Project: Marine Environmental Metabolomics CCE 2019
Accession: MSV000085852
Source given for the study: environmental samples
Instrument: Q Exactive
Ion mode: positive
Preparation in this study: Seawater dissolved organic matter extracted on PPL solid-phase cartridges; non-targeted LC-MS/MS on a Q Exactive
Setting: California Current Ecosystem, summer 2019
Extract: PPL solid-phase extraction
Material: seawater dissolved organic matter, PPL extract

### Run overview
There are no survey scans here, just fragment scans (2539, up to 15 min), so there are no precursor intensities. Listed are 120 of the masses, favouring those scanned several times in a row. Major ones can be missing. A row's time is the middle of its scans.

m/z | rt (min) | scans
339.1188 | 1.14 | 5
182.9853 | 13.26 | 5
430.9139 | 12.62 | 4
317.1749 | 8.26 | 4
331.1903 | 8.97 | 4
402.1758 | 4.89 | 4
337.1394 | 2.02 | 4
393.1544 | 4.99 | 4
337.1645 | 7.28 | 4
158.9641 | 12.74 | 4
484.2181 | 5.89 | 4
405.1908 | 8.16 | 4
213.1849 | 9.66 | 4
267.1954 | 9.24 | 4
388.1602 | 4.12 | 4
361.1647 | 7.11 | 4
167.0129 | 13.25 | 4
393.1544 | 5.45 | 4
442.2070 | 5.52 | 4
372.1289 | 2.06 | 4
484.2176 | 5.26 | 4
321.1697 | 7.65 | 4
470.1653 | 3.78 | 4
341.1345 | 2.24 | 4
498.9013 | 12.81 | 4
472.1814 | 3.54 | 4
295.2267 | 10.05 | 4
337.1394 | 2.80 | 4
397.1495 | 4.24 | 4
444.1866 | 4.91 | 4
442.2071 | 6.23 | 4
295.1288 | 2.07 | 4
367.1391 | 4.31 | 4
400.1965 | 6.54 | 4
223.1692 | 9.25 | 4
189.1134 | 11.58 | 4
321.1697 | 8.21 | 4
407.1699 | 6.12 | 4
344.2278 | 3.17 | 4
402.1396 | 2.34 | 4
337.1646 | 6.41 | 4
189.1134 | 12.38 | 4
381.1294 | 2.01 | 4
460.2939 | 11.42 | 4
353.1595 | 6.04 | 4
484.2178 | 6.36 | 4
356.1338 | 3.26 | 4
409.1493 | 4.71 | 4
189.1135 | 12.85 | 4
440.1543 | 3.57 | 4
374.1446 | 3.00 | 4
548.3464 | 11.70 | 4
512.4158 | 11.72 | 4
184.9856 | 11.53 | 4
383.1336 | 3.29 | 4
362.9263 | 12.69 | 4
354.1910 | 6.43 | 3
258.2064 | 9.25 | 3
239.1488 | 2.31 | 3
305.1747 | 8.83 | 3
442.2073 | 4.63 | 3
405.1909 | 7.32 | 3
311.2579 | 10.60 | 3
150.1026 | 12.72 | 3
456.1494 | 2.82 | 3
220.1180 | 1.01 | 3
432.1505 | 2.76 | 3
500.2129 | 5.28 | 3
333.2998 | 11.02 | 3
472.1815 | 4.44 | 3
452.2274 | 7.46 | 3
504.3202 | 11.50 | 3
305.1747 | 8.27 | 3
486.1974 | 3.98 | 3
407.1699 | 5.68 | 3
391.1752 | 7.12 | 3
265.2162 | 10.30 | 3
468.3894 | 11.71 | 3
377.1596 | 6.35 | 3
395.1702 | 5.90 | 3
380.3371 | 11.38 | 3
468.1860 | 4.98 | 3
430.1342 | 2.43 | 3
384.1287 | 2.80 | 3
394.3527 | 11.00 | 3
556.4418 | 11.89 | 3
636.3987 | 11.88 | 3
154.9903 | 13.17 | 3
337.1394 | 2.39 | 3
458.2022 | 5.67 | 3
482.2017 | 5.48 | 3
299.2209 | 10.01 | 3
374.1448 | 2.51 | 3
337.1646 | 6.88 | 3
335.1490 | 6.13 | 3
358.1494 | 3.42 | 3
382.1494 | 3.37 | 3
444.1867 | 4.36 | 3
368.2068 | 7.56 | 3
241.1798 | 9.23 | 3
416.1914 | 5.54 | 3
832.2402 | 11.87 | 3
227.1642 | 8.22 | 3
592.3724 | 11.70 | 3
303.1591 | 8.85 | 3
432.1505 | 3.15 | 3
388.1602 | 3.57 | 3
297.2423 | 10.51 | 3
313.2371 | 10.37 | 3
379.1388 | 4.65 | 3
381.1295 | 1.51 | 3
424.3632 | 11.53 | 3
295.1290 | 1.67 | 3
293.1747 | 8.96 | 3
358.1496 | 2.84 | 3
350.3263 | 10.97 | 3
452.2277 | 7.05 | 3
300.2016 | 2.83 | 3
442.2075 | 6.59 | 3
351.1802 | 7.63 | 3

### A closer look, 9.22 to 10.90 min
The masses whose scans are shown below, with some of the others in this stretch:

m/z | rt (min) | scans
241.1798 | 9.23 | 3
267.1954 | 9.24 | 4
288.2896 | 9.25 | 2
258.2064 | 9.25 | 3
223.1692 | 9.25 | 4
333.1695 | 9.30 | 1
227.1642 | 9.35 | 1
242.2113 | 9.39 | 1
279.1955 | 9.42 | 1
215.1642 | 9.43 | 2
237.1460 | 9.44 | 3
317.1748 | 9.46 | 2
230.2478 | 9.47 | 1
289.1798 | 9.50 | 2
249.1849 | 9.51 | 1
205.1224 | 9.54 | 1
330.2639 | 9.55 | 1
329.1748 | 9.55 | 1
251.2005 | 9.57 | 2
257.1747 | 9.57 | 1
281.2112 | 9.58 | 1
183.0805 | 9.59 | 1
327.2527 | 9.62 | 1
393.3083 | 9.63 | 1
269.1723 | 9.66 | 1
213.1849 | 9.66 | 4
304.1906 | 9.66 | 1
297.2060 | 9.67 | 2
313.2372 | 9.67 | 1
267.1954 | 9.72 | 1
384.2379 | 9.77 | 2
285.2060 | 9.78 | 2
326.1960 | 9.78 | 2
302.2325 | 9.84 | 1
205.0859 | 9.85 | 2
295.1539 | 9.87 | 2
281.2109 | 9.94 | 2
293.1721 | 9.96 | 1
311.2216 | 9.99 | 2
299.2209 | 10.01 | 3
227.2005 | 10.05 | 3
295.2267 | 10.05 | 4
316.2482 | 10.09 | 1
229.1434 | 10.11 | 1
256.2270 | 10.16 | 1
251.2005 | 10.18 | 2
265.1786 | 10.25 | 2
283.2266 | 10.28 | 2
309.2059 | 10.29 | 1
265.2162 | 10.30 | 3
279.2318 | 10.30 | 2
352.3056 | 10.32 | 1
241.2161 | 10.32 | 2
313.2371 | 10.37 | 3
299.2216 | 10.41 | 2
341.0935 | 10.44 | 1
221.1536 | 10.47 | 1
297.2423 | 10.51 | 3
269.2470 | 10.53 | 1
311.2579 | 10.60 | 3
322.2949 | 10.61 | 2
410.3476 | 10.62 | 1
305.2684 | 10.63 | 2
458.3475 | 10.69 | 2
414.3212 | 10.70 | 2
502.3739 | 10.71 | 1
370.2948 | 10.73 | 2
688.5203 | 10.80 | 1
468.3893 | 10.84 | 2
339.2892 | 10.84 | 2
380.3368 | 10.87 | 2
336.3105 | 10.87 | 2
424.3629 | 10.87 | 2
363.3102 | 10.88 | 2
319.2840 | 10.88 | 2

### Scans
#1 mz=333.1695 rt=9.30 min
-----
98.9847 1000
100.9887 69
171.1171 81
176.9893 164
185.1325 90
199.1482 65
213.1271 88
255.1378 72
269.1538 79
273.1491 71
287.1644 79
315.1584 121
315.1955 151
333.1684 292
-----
Composition C19H25O5+; not identified further. This scan alone may not settle the call. Much of the strong signal is not assigned to this ion.

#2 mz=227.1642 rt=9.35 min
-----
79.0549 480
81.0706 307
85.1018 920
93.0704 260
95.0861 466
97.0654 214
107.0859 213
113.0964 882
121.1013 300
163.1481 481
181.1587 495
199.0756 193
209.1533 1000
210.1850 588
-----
Losses from the precursor: H2O to 209.1533, CH2O2 to 181.1587, CH2O2 + H2O to 163.1481. Ion C13H23O3+, likely [M+H]+ of C13H22O3; structure open.

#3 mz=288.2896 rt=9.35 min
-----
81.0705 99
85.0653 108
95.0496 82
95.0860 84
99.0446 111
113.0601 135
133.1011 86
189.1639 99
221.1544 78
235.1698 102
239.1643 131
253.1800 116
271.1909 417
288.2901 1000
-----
Peaks explained: 85.0653 C5H9O+, 81.0705 C6H9+. Ion formula probably C17H38NO2+.

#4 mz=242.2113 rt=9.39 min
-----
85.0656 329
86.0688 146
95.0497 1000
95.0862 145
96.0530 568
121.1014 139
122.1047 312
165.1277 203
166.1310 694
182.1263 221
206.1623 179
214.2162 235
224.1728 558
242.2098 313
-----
Losses from the precursor: CO to 214.2162. Peaks explained: 165.1277 C11H17O+, 121.1014 C9H13+, 95.0862 C7H11+, 95.0497 C6H7O+, 85.0656 C5H9O+. Ion C14H28NO2+, likely [M+NH4]+ of C14H24O2; structure open.

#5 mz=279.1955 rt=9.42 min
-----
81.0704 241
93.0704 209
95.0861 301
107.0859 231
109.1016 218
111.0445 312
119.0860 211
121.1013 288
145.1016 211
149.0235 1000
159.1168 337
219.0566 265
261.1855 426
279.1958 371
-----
Losses from the precursor: H2O to 261.1855. Assigned ions: 261.1855 C17H25O2+, 159.1168 C12H15+, 111.0445 C6H7O2+, 95.0861 C7H11+. Composition C17H27O3+; not identified further.

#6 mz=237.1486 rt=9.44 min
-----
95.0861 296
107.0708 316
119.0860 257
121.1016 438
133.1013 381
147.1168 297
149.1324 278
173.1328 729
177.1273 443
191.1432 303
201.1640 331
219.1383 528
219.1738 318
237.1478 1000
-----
Losses from the precursor: H2O to 219.1383, CH2O2 to 191.1432, C2H4O2 to 177.1273, CH2O2 + H2O to 173.1328. By mass alone: 173.1328 C13H17+, 147.1168 C11H15+, 133.1013 C10H13+, 121.1016 C9H13+, 107.0708 C4H11O3+. No formula scored well. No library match.

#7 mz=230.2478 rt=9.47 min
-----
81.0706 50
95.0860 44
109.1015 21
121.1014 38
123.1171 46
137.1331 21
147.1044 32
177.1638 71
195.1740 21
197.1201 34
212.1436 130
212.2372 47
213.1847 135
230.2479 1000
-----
Losses from the precursor: H2O to 212.2372. Assigned ions: 212.2372 C14H30N+, 81.0706 C6H9+. Ion formula probably C14H32NO+.

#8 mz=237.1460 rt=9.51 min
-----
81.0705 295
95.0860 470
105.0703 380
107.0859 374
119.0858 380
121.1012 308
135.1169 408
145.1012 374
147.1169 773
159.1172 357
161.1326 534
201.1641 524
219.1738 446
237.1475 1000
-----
Fragments: 161.1326 C12H17+, 147.1169 C11H15+, 135.1169 C10H15+, 119.0858 C9H11+, 105.0703 C8H9+, 95.0860 C7H11+. Ion formula probably C12H22NaO3+.

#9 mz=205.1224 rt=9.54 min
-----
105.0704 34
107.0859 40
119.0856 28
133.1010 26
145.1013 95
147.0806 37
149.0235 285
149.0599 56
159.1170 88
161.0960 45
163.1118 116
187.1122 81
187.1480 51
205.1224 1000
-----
Losses from the precursor: H2O to 187.1122, C2H2O to 163.1118, CH2O2 to 159.1170, C2H4O2 to 145.1013. Fragments: 163.1118 C11H15O+, 145.1013 C11H13+. Composition C13H17O2+; not identified further.

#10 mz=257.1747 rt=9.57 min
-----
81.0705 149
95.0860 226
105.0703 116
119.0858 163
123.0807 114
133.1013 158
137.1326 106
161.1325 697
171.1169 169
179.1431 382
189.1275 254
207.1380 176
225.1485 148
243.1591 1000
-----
Losses from the precursor: CH4O to 225.1485. Peaks explained: 243.1591 C13H23O4+, 189.1275 C13H17O+, 179.1431 C12H19O+, 161.1325 C12H17+. Tentatively the lipid FA 13:2;O2 methyl ester (C14H24O4, [M+H]+).

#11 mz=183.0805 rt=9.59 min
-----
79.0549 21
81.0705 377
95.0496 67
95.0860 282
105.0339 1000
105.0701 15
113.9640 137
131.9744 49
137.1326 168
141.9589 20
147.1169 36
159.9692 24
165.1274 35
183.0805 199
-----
Losses from the precursor: C6H6 to 105.0339. Likely Benzophenone, O=C(c1ccccc1)c1ccccc1 (C13H10O, [M+H]+). Likely class: Benzene and substituted derivatives.
Candidates for C13H10O [M+H]+, with the chance of each: Benzophenone, O=C(c1ccccc1)c1ccccc1 (73%); C=C1C=CC=C1C(=O)c1ccccc1 (in silico) (4%); other (23%)

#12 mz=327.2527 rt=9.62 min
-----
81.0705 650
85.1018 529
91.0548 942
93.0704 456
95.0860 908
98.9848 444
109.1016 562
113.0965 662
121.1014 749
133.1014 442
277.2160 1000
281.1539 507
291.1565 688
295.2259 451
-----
Assigned ions: 121.1014 C9H13+, 113.0965 C7H13O+, 109.1016 C8H13+, 95.0860 C7H11+, 91.0548 C7H7+, 81.0705 C6H9+. Ion C19H35O4+, likely [M+H]+ of C19H34O4; structure open.

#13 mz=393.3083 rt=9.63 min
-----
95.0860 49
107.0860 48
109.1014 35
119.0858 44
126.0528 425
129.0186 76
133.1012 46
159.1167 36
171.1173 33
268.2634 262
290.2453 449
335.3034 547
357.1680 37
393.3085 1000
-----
Fragments: 335.3034 C19H40N2NaO+, 126.0528 C4H9NNaO2+. Tentatively Myristamidopropyl betaine, CCCCCCCCCCCCCC(=O)NCCC[N+](C)(C)CC(=O)[O-] or a related isomer (C21H42N2O3, [M+Na]+). Likely class: Carboxylic acids and derivatives.

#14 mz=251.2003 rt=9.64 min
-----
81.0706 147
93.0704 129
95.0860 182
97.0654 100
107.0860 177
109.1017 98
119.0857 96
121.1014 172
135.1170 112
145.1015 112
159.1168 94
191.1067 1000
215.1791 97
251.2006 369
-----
Fragment formulas: 135.1170 C10H15+, 121.1014 C9H13+, 107.0860 C8H11+, 95.0860 C7H11+, 93.0704 C7H9+, 81.0706 C6H9+. Composition C16H27O2+; not identified further.

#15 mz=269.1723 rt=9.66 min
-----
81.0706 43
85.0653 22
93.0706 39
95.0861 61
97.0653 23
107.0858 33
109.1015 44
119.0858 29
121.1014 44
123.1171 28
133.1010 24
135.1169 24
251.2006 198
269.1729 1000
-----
By mass alone: 85.0653 C5H9O+. No formula scored well. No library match.

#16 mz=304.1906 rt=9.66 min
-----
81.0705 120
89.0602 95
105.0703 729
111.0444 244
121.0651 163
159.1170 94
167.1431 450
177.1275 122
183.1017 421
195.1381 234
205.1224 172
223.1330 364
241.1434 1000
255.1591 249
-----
Assigned ions: 223.1330 C13H19O3+, 195.1381 C12H19O2+, 183.1017 C10H15O3+, 167.1431 C11H19O+, 111.0444 C6H7O2+, 105.0703 C8H9+. Ion C18H26NO3+, likely [M+NH4]+ of C18H22O3; structure open.

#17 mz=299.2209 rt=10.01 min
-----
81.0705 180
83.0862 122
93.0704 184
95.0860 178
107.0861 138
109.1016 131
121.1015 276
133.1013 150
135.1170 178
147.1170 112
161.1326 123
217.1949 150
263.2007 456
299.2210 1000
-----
Losses from the precursor: 2 H2O to 263.2007. Fragments: 263.2007 C17H27O2+, 121.1015 C9H13+, 93.0704 C7H9+. Composition C17H31O4+; not identified further.

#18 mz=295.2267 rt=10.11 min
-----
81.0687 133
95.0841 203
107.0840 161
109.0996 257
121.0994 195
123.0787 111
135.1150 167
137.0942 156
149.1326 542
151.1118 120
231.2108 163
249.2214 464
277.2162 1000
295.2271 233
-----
Losses from the precursor: H2O to 277.2162, CH2O2 to 249.2214, CH2O2 + H2O to 231.2108. Composition C18H31O3+; not identified further. This scan alone may not settle the call.

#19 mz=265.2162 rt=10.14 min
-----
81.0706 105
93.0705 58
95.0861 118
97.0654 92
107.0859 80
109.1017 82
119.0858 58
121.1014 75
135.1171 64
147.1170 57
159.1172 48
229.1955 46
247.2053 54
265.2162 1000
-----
Losses from the precursor: 2 H2O to 229.1955. Composition C17H29O2+; not identified further. This scan alone may not settle the call.

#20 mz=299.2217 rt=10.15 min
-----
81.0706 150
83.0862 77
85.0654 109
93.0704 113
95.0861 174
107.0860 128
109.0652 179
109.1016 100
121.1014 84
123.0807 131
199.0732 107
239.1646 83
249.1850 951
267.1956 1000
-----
Losses from the precursor: CH4O to 267.1956. Peaks explained: 267.1956 C16H27O3+, 249.1850 C16H25O2+. Tentatively the lipid FA 16:2;O2 methyl ester (C17H30O4, [M+H]+).

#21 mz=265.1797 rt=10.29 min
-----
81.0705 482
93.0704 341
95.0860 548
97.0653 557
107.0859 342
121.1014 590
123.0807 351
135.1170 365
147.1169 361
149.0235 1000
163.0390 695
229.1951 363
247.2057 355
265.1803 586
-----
Assigned product ions: 121.1014 C9H13+, 97.0653 C6H9O+. Composition C16H25O3+; not identified further.
Candidates, with the chance of each: furan-2-ylmethyl undec-10-enoate, C=CCCCCCCCCC(=O)OCc1ccco1 as [M+H]+ (6%); bis(prop-2-enyl) decanedioate, C=CCOC(=O)CCCCCCCCC(=O)OCC=C as [M+H-H2O]+ (5%); other (89%)

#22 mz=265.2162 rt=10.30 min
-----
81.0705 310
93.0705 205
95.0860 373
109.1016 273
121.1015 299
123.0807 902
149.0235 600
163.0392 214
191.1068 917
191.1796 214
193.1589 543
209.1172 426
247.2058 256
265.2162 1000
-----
Losses from the precursor: H2O to 247.2058. Composition C17H29O2+; not identified further.

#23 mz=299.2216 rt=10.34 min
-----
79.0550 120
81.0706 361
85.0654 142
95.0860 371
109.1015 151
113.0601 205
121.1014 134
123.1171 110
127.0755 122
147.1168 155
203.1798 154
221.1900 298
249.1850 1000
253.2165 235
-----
Losses from the precursor: CH2O2 to 253.2165. Assigned ions: 249.1850 C16H25O2+, 95.0860 C7H11+, 81.0706 C6H9+. Tentatively the lipid FA 16:2;O2 methyl ester (C17H30O4, [M+H]+).

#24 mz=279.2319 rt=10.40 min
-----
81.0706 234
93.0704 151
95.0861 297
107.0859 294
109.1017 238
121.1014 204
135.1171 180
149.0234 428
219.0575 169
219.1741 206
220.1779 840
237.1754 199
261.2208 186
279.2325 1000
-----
Fragments: 109.1017 C8H13+, 107.0859 C8H11+, 95.0861 C7H11+, 81.0706 C6H9+. Composition C18H31O2+; not identified further.

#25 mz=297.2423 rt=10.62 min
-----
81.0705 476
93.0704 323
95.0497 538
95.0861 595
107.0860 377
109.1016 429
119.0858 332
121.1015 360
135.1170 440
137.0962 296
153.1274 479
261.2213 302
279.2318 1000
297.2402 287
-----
Losses from the precursor: H2O to 279.2318, 2 H2O to 261.2213. Composition C18H33O3+; not identified further.

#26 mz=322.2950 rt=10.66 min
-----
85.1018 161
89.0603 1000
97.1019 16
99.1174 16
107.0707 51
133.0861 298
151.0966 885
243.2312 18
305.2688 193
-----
Losses from the precursor: NH3 to 305.2688. Assigned product ions: 305.2688 C17H37O4+, 151.0966 C6H15O4+. Tentatively 2-[2-(2-undecoxyethoxy)ethoxy]ethanol, CCCCCCCCCCCOCCOCCOCCO or a related isomer (C17H36O4, [M+NH4]+). Likely class: Organooxygen compounds.

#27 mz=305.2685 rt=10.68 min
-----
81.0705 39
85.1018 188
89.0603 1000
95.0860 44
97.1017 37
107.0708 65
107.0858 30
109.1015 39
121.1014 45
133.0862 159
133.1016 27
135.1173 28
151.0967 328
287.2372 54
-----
Elutes with scan 26, and the two masses fit one molecule, C17H36O4, as [M+NH4]+ there and [M+H]+ here. Fragments: 151.0967 C6H15O4+, 121.1014 C9H13+, 107.0708 C4H11O3+, 95.0860 C7H11+, 85.1018 C6H13+. Tentatively 2-[2-(2-undecoxyethoxy)ethoxy]ethanol, CCCCCCCCCCCOCCOCCOCCO or a related isomer (C17H36O4, [M+H]+). Likely class: Organooxygen compounds.

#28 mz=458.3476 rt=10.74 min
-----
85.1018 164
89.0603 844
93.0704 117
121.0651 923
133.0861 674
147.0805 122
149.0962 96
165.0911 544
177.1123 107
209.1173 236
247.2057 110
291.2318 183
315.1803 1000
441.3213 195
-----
Fragments: 315.1803 C16H27O6+, 165.0911 C10H13O2+, 121.0651 C8H9O+. Ion C25H48NO6+, likely [M+NH4]+ of C25H44O6; structure open. Likely class: Benzene and substituted derivatives.
Candidates for C25H44O6 [M+NH4]+, with the chance of each: CCCCCCC(C)(C)c1ccc(OCCOCCOCCOCCOCCO)cc1 (28%); CCCCCCCCCc1ccc(OCCOCCOCCOCCOCCO)cc1 (14%); other (58%)

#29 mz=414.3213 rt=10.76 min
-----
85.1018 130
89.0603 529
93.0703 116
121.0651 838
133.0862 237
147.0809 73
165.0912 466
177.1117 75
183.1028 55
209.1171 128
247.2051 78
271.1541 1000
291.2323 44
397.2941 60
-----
Fragment formulas: 271.1541 C14H23O5+, 209.1171 C12H17O3+, 165.0912 C10H13O2+, 121.0651 C8H9O+, 93.0703 C7H9+, 85.1018 C6H13+. Ion C23H44NO5+, likely [M+NH4]+ of C23H40O5; structure open.

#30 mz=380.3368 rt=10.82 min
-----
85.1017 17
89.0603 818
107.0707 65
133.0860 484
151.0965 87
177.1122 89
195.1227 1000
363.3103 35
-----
Peaks explained: 195.1227 C8H19O5+, 151.0965 C6H15O4+, 107.0707 C4H11O3+. Tentatively 3,6,9,12-Tetraoxatetracosan-1-ol, CCCCCCCCCCCCOCCOCCOCCOCCO or a related isomer (C20H42O5, [M+NH4]+). Likely class: Organooxygen compounds.

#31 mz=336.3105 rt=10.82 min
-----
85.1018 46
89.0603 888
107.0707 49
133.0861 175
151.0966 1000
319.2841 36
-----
Peaks explained: 151.0966 C6H15O4+, 107.0707 C4H11O3+. [M+NH4]+ of C18H38O4; probably Triethylene Glycol Monododecyl Ether, CCCCCCCCCCCCOCCOCCOCCO or a near isomer. Likely class: Organooxygen compounds.

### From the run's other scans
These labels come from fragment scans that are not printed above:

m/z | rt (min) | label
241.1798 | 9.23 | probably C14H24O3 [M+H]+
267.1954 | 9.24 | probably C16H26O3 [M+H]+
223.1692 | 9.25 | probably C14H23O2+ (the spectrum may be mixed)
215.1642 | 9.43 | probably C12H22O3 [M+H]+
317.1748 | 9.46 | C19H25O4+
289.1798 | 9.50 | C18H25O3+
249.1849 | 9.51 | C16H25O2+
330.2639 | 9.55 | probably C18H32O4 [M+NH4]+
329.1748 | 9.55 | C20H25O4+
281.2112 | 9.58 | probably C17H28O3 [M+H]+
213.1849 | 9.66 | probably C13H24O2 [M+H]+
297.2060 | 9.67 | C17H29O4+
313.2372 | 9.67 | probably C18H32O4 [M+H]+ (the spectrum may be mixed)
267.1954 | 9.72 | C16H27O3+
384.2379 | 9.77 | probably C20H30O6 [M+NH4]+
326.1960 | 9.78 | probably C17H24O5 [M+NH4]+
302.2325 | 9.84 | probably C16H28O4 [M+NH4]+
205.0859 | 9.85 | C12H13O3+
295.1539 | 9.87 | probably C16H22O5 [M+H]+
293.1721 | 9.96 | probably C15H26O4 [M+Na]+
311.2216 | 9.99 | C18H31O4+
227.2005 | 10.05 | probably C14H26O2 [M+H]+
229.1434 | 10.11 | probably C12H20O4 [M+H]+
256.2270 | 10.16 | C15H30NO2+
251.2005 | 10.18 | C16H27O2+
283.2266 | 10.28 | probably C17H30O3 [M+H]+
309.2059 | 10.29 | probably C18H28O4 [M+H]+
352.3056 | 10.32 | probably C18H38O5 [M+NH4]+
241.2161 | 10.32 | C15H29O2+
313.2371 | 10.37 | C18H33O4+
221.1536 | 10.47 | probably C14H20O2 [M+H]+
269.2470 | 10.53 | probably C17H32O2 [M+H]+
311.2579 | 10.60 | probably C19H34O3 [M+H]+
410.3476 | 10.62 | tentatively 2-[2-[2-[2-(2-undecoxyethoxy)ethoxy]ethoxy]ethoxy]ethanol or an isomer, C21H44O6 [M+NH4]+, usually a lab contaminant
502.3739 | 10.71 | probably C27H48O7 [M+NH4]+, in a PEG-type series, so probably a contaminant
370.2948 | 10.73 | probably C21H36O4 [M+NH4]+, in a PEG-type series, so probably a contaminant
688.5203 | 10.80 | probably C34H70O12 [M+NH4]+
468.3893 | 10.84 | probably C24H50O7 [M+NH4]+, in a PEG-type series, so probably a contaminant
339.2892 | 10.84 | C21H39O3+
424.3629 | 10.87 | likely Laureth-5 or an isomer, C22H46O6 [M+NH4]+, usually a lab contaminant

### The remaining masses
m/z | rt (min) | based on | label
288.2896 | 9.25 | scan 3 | tentatively C17H38NO2+
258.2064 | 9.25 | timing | probably [M+NH4]+ of the molecule that gives 241.1798 (C14H24O3)
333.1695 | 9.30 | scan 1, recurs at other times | probably C19H25O5+ (the spectrum may be mixed) (perhaps background, or a peak's tail)
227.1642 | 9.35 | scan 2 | probably C13H22O3 [M+H]+
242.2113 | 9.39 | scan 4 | probably C14H24O2 [M+NH4]+
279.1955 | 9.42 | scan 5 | C17H27O3+
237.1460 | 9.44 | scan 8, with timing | probably [M+Na]+ of the molecule that gives 215.1642 (C12H22O3)
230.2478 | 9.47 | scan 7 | tentatively C14H32NO+
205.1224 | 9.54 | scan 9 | C13H17O2+
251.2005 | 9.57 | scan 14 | probably C16H27O2+
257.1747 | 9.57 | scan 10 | tentatively FA 13:2;O2 methyl ester, C14H24O4 [M+H]+
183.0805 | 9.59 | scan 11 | likely Benzophenone, C13H10O [M+H]+, usually a lab contaminant
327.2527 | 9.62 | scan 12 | probably C19H34O4 [M+H]+
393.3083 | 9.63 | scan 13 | tentatively Myristamidopropyl betaine or an isomer, C21H42N2O3 [M+Na]+, usually a lab contaminant
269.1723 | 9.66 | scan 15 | not assigned
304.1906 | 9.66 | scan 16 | probably C18H22O3 [M+NH4]+
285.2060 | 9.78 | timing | probably [M+H]+ of the molecule that gives 302.2325 (C16H28O4)
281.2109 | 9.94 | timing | probably [M+H-H2O]+ of the molecule that gives 299.2209 (tentatively FA 16:2;O2 methyl ester)
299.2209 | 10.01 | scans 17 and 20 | tentatively FA 16:2;O2 methyl ester, C17H30O4 [M+H]+
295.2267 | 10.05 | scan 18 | probably C18H31O3+
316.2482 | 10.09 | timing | probably [M+NH4]+ of the molecule that gives 299.2209 (tentatively FA 16:2;O2 methyl ester)
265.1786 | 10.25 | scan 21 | C16H25O3+
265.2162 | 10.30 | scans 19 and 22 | probably C17H29O2+
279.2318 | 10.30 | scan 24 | C18H31O2+
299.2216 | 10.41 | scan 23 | tentatively FA 16:2;O2 methyl ester, C17H30O4 [M+H]+
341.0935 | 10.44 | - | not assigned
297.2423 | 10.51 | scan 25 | C18H33O3+
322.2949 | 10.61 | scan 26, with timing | probably [M+NH4]+ of the molecule that gives 305.2684 (tentatively 2-[2-(2-undecoxyethoxy)ethoxy]ethanol or an isomer), usually a lab contaminant
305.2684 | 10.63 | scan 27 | tentatively 2-[2-(2-undecoxyethoxy)ethoxy]ethanol or an isomer, C17H36O4 [M+H]+, usually a lab contaminant
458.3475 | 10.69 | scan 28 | probably C25H44O6 [M+NH4]+, in a PEG-type series, so probably a contaminant
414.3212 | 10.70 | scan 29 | probably C23H40O5 [M+NH4]+, in a PEG-type series, so probably a contaminant
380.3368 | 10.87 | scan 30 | tentatively 3,6,9,12-Tetraoxatetracosan-1-ol or an isomer, C20H42O5 [M+NH4]+, usually a lab contaminant
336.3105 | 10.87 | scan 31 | likely Triethylene Glycol Monododecyl Ether or an isomer, C18H38O4 [M+NH4]+, usually a lab contaminant
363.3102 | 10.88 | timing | probably [M+H]+ of the molecule that gives 380.3368 (tentatively 3,6,9,12-Tetraoxatetracosan-1-ol or an isomer), usually a lab contaminant
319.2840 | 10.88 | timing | probably [M+H]+ of the molecule that gives 336.3105 (likely Triethylene Glycol Monododecyl Ether or an isomer), usually a lab contaminant

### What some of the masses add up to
- At 9.23 min, 2 masses probably come from one molecule, C14H24O3: 241.1798 [M+H]+ and 258.2064 [M+NH4]+.
- At 9.43 min, 2 masses probably come from one molecule, C12H22O3: 215.1642 [M+H]+ and 237.1460 [M+Na]+.
- At 9.84 min, 2 masses probably come from one molecule, C16H28O4: 302.2325 [M+NH4]+ and 285.2060 [M+H]+.
- At 10.01 min, 3 masses probably come from one molecule, tentatively FA 16:2;O2 methyl ester (C17H30O4): 299.2209 [M+H]+, 316.2482 [M+NH4]+ and 281.2109 [M+H-H2O]+.
- At 10.63 min, 2 masses probably come from one molecule, tentatively 2-[2-(2-undecoxyethoxy)ethoxy]ethanol or an isomer (C17H36O4), usually a lab contaminant: 305.2684 [M+H]+ and 322.2949 [M+NH4]+.
- At 10.87 min, 2 masses probably come from one molecule, tentatively 3,6,9,12-Tetraoxatetracosan-1-ol or an isomer (C20H42O5), usually a lab contaminant: 380.3368 [M+NH4]+ and 363.3102 [M+H]+.
- At 10.87 min, 2 masses probably come from one molecule, likely Triethylene Glycol Monododecyl Ether or an isomer (C18H38O4), usually a lab contaminant: 336.3105 [M+NH4]+ and 319.2840 [M+H]+.